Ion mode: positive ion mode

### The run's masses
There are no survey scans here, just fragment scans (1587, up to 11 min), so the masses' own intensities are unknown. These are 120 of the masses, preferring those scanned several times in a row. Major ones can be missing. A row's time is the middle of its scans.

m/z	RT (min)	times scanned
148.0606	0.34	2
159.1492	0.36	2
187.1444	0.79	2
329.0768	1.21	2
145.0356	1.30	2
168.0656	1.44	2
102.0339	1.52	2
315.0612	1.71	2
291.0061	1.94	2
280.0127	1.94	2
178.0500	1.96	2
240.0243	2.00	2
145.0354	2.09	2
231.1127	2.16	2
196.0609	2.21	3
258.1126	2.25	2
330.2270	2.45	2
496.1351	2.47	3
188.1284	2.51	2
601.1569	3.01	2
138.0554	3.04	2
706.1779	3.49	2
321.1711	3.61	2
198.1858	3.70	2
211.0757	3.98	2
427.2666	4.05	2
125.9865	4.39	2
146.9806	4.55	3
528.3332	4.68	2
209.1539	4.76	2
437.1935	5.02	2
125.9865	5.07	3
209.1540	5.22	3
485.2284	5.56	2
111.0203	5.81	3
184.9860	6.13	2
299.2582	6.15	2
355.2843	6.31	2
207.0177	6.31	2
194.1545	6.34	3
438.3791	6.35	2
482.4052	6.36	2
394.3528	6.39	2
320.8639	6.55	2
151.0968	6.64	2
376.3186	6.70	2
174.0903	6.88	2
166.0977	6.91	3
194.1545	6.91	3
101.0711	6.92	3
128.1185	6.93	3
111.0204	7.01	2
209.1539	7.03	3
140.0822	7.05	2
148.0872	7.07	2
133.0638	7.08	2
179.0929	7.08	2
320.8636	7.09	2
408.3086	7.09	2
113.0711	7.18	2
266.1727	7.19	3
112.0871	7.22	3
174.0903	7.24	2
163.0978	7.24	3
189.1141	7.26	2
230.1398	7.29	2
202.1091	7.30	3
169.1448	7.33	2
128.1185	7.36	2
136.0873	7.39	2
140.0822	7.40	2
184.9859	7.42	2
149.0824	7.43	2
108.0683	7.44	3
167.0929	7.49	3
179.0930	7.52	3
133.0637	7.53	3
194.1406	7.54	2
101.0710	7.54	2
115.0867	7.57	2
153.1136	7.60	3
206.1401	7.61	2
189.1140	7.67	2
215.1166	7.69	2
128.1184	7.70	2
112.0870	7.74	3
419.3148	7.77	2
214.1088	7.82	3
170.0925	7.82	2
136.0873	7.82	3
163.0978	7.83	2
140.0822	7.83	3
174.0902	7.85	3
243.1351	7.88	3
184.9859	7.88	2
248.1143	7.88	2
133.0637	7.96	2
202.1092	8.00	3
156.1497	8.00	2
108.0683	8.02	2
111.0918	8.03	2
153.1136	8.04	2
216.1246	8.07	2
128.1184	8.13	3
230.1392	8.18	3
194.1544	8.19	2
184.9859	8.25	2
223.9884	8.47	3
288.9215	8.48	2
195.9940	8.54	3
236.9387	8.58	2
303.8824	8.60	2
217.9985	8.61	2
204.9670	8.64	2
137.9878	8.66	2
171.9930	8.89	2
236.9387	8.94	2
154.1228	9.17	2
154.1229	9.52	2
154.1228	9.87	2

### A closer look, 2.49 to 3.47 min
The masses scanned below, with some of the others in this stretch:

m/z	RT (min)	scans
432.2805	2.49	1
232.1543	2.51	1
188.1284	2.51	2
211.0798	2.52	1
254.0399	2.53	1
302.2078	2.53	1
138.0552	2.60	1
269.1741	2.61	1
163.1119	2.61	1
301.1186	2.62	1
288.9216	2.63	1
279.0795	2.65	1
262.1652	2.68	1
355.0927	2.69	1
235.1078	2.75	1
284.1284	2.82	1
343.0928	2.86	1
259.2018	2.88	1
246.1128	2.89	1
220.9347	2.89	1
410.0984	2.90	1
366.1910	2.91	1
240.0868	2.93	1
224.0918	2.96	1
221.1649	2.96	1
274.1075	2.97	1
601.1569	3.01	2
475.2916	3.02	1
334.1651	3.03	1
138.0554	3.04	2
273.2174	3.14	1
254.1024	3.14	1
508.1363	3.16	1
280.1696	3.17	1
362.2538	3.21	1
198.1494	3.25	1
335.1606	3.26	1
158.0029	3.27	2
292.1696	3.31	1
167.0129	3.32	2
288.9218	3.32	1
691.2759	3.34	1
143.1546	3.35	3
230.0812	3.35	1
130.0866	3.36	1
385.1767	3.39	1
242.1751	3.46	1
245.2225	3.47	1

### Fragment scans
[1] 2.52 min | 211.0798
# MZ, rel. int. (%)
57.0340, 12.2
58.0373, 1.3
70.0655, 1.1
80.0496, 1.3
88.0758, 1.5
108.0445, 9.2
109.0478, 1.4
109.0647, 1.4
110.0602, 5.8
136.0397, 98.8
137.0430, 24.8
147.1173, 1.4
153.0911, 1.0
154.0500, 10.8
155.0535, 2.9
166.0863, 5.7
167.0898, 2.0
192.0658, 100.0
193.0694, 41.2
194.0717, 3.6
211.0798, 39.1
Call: [M+H]+ of C10H11NO4, probably 2-hydroxy-5-(propanoylamino)benzoic acid, CCC(=O)Nc1ccc(O)c(C(=O)O)c1. What was isolated is the M+1 isotope of that ion.

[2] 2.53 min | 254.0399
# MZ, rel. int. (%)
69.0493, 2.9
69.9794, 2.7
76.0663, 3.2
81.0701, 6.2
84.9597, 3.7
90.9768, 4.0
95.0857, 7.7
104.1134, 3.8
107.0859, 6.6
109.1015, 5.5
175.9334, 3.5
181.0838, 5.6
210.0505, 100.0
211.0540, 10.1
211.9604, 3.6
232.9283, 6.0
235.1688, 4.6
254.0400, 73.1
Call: Precursor loses CO2 to 210.0505.

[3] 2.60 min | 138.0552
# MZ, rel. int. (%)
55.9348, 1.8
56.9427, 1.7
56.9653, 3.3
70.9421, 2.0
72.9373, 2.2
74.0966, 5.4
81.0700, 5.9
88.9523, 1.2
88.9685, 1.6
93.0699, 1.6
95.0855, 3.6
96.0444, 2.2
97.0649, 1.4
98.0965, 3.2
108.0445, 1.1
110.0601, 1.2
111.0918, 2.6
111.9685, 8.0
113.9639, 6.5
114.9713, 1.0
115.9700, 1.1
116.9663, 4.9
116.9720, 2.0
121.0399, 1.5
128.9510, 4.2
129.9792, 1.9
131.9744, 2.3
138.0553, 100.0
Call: Ion formula probably C7H8NO2+. The call may need more than this one scan.

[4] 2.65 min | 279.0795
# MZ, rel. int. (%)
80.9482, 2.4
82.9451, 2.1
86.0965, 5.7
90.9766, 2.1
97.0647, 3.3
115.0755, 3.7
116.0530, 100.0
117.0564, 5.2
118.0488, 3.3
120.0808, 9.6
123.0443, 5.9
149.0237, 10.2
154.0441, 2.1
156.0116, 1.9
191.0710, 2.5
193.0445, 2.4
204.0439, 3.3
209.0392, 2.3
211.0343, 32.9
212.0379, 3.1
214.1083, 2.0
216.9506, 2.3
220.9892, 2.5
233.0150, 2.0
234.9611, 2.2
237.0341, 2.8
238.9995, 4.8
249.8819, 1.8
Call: Low-mass fragments fit 123.0443 C7H7O2+, 120.0808 C8H10N+.

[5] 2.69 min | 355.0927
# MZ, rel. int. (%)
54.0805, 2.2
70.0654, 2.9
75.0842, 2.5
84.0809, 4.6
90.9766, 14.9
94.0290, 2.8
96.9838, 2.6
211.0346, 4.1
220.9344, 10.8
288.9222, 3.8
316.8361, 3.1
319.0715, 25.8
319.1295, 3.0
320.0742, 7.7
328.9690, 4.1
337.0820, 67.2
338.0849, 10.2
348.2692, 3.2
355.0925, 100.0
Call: Precursor loses H2O to 337.0820, 2 H2O to 319.0715. Candidate ion formulas, none certain: C18H15N2O6+ 0.86. The first would be C18H14N2O6 as [M+H]+. Under C18H15N2O6+: assigned product ions: 337.0820 C18H13N2O5+, 319.0715 C18H11N2O4+, 211.0346 C8H7N2O5+, 94.0290 C5H4NO+, 70.0654 C4H8N+.

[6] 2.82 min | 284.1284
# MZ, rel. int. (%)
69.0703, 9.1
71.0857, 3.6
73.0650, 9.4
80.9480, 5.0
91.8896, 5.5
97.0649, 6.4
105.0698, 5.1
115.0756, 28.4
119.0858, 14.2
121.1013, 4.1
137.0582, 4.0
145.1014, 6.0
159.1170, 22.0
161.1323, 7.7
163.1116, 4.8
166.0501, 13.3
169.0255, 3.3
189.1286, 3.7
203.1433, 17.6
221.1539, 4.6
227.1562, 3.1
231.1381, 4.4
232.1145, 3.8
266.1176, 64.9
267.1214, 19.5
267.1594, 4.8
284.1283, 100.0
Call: Ion formula probably C17H18NO3+. A better scan would help confirm this.
Candidates for C17H17NO3 [M+H]+, with the chance of each: 0.10 Coumarin 334, CC(=O)c1cc2cc3c4c(c2oc1=O)CCCN4CCC3; 0.90 other
Fragment ions: 284.1283 = precursor; 266.1176 = C17H16NO2+ (loss of H2O); 166.0501 = C8H8NO3+; 163.1116 = C11H15O+; 159.1170 = C12H15+; 145.1014 = C11H13+; 121.1013 = C9H13+; 119.0858 = C9H11+; 115.0756 = C6H11O2+; 105.0698 = C8H9+; 97.0649 = C6H9O+; 73.0650 = C4H9O+; 71.0857 = C5H11+; 69.0703 = C5H9+

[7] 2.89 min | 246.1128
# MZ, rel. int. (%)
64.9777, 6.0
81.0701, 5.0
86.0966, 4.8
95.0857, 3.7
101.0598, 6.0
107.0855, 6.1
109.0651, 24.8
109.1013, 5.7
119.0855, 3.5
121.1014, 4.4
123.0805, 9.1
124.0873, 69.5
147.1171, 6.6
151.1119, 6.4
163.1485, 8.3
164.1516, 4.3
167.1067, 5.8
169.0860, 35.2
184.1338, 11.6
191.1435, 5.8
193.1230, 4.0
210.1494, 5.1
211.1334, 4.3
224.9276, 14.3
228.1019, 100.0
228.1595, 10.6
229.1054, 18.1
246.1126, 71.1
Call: Ion formula probably C14H16NO3+.
Fragment ions: 246.1126 = precursor; 228.1019 = C14H14NO2+ (loss of H2O); 169.0860 = C9H13O3+ (loss of C5H3N); 147.1171 = C11H15+ (loss of C3HNO3); 123.0805 = C8H11O+; 121.1014 = C9H13+; 109.1013 = C8H13+; 109.0651 = C7H9O+; 107.0855 = C8H11+; 101.0598 = C5H9O2+; 81.0701 = C6H9+

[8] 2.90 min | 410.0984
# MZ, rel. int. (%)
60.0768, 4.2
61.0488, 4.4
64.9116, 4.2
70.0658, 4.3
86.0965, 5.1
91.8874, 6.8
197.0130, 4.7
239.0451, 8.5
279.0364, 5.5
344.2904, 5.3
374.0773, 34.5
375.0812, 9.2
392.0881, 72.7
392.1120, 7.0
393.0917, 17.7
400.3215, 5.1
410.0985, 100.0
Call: Precursor loses H2O to 392.0881, 2 H2O to 374.0773. Low-mass fragments fit 86.0965 C5H12N+.

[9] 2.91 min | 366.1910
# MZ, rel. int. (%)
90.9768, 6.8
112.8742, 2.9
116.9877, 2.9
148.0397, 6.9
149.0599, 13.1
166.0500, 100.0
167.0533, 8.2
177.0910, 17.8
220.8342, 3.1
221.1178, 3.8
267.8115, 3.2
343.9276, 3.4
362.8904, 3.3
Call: Ion formula probably C19H28NO6+.
Fragment ions: 177.0910 = C11H13O2+; 166.0500 = C8H8NO3+; 149.0599 = C9H9O2+; 148.0397 = C8H6NO2+

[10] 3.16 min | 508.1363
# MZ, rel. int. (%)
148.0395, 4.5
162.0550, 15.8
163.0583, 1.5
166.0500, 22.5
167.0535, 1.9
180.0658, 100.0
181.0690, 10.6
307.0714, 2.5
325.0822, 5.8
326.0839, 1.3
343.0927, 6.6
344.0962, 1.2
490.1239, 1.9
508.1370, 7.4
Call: Candidate ion formulas, none certain: C26H26N3O4S2+ 0.45; C20H27N3NaO9S+ 0.16.

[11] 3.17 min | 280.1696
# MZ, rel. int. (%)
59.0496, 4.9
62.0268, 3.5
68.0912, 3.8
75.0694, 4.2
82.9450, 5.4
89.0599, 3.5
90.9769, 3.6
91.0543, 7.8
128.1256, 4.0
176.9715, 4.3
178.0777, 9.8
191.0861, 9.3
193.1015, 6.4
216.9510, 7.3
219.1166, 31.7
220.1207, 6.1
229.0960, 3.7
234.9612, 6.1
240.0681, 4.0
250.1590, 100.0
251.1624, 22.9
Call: Precursor loses CH2O to 250.1590. Candidate ion formulas, none certain: C19H22NO+ 0.93. The first would be C19H21NO as [M+H]+. Under C19H22NO+: peaks explained: 250.1590 C18H20N+, 219.1166 C17H15+, 193.1015 C15H13+, 191.0861 C15H11+, 91.0543 C7H7+, 59.0496 C3H7O+.

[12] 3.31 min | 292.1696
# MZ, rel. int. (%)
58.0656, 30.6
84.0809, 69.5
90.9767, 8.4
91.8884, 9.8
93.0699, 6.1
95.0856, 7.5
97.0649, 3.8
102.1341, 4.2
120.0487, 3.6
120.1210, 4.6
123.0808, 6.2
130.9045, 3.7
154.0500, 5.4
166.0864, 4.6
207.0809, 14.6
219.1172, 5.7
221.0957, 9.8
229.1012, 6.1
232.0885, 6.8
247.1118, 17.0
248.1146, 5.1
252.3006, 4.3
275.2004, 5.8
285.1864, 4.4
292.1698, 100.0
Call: Likely formula C20H21NO ([M+H]+, ion C20H22NO+).
Candidates for C20H21NO [M+H]+, with the chance of each: 0.16 CN(C)CCC=C1c2ccccc2C=Cc2c(O)cccc21; 0.05 CN(C)CCC=C1c2ccccc2C=Cc2ccc(O)cc21; 0.03 CN(C)CCC=C1c2ccccc2C=Cc2cc(O)ccc21; 0.76 other
Fragment ions: 292.1698 = precursor; 247.1118 = C18H15O+ (loss of C2H7N); 229.1012 = C18H13+; 221.0957 = C16H13O+ (loss of C4H9N); 219.1172 = C17H15+ (loss of C3H7NO); 207.0809 = C15H11O+ (loss of C5H11N); 123.0808 = C8H11O+; 97.0649 = C6H9O+; 95.0856 = C7H11+; 93.0699 = C7H9+; 84.0809 = C5H10N+; 58.0656 = C3H8N+

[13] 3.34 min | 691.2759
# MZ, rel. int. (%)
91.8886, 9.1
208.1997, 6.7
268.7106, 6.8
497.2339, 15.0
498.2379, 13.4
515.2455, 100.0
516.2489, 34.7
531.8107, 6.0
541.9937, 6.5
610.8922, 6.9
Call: [M+H]+ of C39H38N4O8; a weak lead is Telmisartan O-acyl-glucuronide, CCCc1nc2c(C)cc(-c3nc4ccccc4n3C)cc2n1Cc1ccc(-c2ccccc2C(=O)OC2OC(C(=O)O)C(O)C(O)C2O)cc1 or something close to it. Likely class: Benzimidazoles.
Fragment ions: 515.2455 = C33H31N4O2+; 498.2379 = C30H32N3O4+

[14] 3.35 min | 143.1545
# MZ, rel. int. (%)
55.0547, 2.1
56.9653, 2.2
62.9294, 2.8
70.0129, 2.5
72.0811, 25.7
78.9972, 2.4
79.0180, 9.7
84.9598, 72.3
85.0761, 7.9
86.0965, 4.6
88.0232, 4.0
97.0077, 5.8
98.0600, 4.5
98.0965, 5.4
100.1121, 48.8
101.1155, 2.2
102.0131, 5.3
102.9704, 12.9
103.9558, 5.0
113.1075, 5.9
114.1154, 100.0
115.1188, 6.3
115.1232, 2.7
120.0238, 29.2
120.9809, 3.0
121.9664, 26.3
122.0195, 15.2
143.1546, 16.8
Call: Likely formula C8H18N2 ([M+H]+, ion C8H19N2+).
Fragment ions: 143.1546 = precursor; 113.1075 = C6H13N2+ (loss of C2H6); 100.1121 = C6H14N+ (loss of C2H5N); 98.0965 = C6H12N+ (loss of C2H7N); 86.0965 = C5H12N+ (loss of C3H7N); 85.0761 = C4H9N2+ (loss of C4H10); 72.0811 = C4H10N+ (loss of C4H9N)

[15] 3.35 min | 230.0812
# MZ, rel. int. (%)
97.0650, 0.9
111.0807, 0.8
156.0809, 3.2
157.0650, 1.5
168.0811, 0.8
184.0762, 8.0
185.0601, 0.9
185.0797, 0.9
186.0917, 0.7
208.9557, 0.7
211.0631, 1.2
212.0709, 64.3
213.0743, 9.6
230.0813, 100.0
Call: Likely formula C13H11NO3 ([M+H]+, ion C13H12NO3+).
Fragment ions: 230.0813 = precursor; 212.0709 = C13H10NO2+ (loss of H2O); 184.0762 = C12H10NO+ (loss of CH2O2); 156.0809 = C11H10N+ (loss of C2H2O3)

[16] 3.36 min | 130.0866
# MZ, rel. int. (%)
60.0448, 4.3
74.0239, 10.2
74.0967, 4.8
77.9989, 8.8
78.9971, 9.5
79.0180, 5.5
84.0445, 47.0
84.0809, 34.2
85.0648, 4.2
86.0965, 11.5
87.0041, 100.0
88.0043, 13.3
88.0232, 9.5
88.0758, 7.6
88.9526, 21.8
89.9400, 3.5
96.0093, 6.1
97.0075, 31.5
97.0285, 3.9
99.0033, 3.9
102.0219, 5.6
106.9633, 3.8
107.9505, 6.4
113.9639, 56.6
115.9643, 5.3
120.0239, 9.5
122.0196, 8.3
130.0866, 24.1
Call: Likely formula C6H11NO2 ([M+H]+, ion C6H12NO2+). Much of the strong signal is not assigned to this ion.

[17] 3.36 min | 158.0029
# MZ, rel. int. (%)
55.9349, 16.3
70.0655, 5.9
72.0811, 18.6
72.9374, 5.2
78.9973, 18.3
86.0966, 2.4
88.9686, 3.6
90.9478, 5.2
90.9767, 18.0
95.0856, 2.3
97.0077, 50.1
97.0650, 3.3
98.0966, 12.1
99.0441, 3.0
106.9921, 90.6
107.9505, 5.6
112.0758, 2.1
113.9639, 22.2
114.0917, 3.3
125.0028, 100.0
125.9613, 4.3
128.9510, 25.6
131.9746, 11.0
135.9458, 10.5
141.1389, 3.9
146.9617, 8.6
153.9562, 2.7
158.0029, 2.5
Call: Not annotated.

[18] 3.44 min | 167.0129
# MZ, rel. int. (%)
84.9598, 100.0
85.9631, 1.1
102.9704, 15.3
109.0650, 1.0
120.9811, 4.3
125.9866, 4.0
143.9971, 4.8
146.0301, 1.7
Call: Likely inorganic or metal-containing ion.

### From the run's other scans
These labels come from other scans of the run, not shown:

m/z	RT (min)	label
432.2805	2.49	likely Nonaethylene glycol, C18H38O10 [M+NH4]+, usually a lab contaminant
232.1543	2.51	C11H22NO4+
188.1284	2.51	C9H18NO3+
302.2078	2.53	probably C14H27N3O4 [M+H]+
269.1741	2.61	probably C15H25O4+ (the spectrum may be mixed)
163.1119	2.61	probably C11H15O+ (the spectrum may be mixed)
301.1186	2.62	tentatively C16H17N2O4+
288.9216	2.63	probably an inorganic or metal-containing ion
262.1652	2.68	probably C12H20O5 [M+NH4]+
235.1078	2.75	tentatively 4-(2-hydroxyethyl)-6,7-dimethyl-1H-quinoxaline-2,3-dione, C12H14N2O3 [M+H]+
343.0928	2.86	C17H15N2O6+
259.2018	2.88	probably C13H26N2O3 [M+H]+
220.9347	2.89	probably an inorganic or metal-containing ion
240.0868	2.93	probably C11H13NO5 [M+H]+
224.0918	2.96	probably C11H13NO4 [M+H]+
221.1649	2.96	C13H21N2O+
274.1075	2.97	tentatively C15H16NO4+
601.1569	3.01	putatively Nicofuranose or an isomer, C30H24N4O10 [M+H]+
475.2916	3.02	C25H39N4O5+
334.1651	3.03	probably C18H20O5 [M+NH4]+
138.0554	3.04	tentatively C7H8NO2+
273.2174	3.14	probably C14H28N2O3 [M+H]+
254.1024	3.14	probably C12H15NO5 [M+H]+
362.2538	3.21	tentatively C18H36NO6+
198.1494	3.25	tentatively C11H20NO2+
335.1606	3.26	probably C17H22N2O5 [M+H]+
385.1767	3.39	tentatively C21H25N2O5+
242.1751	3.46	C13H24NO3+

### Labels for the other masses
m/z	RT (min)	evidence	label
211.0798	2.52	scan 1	perhaps an isotope peak of C10H12NO4+
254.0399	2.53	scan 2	unassigned
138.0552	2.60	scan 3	tentatively C7H8NO2+
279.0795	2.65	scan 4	unassigned
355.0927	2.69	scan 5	unassigned
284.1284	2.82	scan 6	tentatively C17H18NO3+
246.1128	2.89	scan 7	tentatively C14H16NO3+
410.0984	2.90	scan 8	unassigned
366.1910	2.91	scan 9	tentatively C19H28NO6+
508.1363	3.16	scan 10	unassigned
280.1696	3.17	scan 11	unassigned
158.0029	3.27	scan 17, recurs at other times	unassigned (perhaps background, or a peak's tail)
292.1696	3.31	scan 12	probably C20H21NO [M+H]+
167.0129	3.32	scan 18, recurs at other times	probably an inorganic or metal-containing ion (perhaps background, or a peak's tail)
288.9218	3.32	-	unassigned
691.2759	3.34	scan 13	tentatively Telmisartan O-acyl-glucuronide or an isomer, C39H38N4O8 [M+H]+
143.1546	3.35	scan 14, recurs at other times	probably C8H18N2 [M+H]+ (perhaps background, or a peak's tail)
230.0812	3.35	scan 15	probably C13H11NO3 [M+H]+
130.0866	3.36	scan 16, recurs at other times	probably C6H11NO2 [M+H]+ (the spectrum may be mixed) (perhaps background, or a peak's tail)
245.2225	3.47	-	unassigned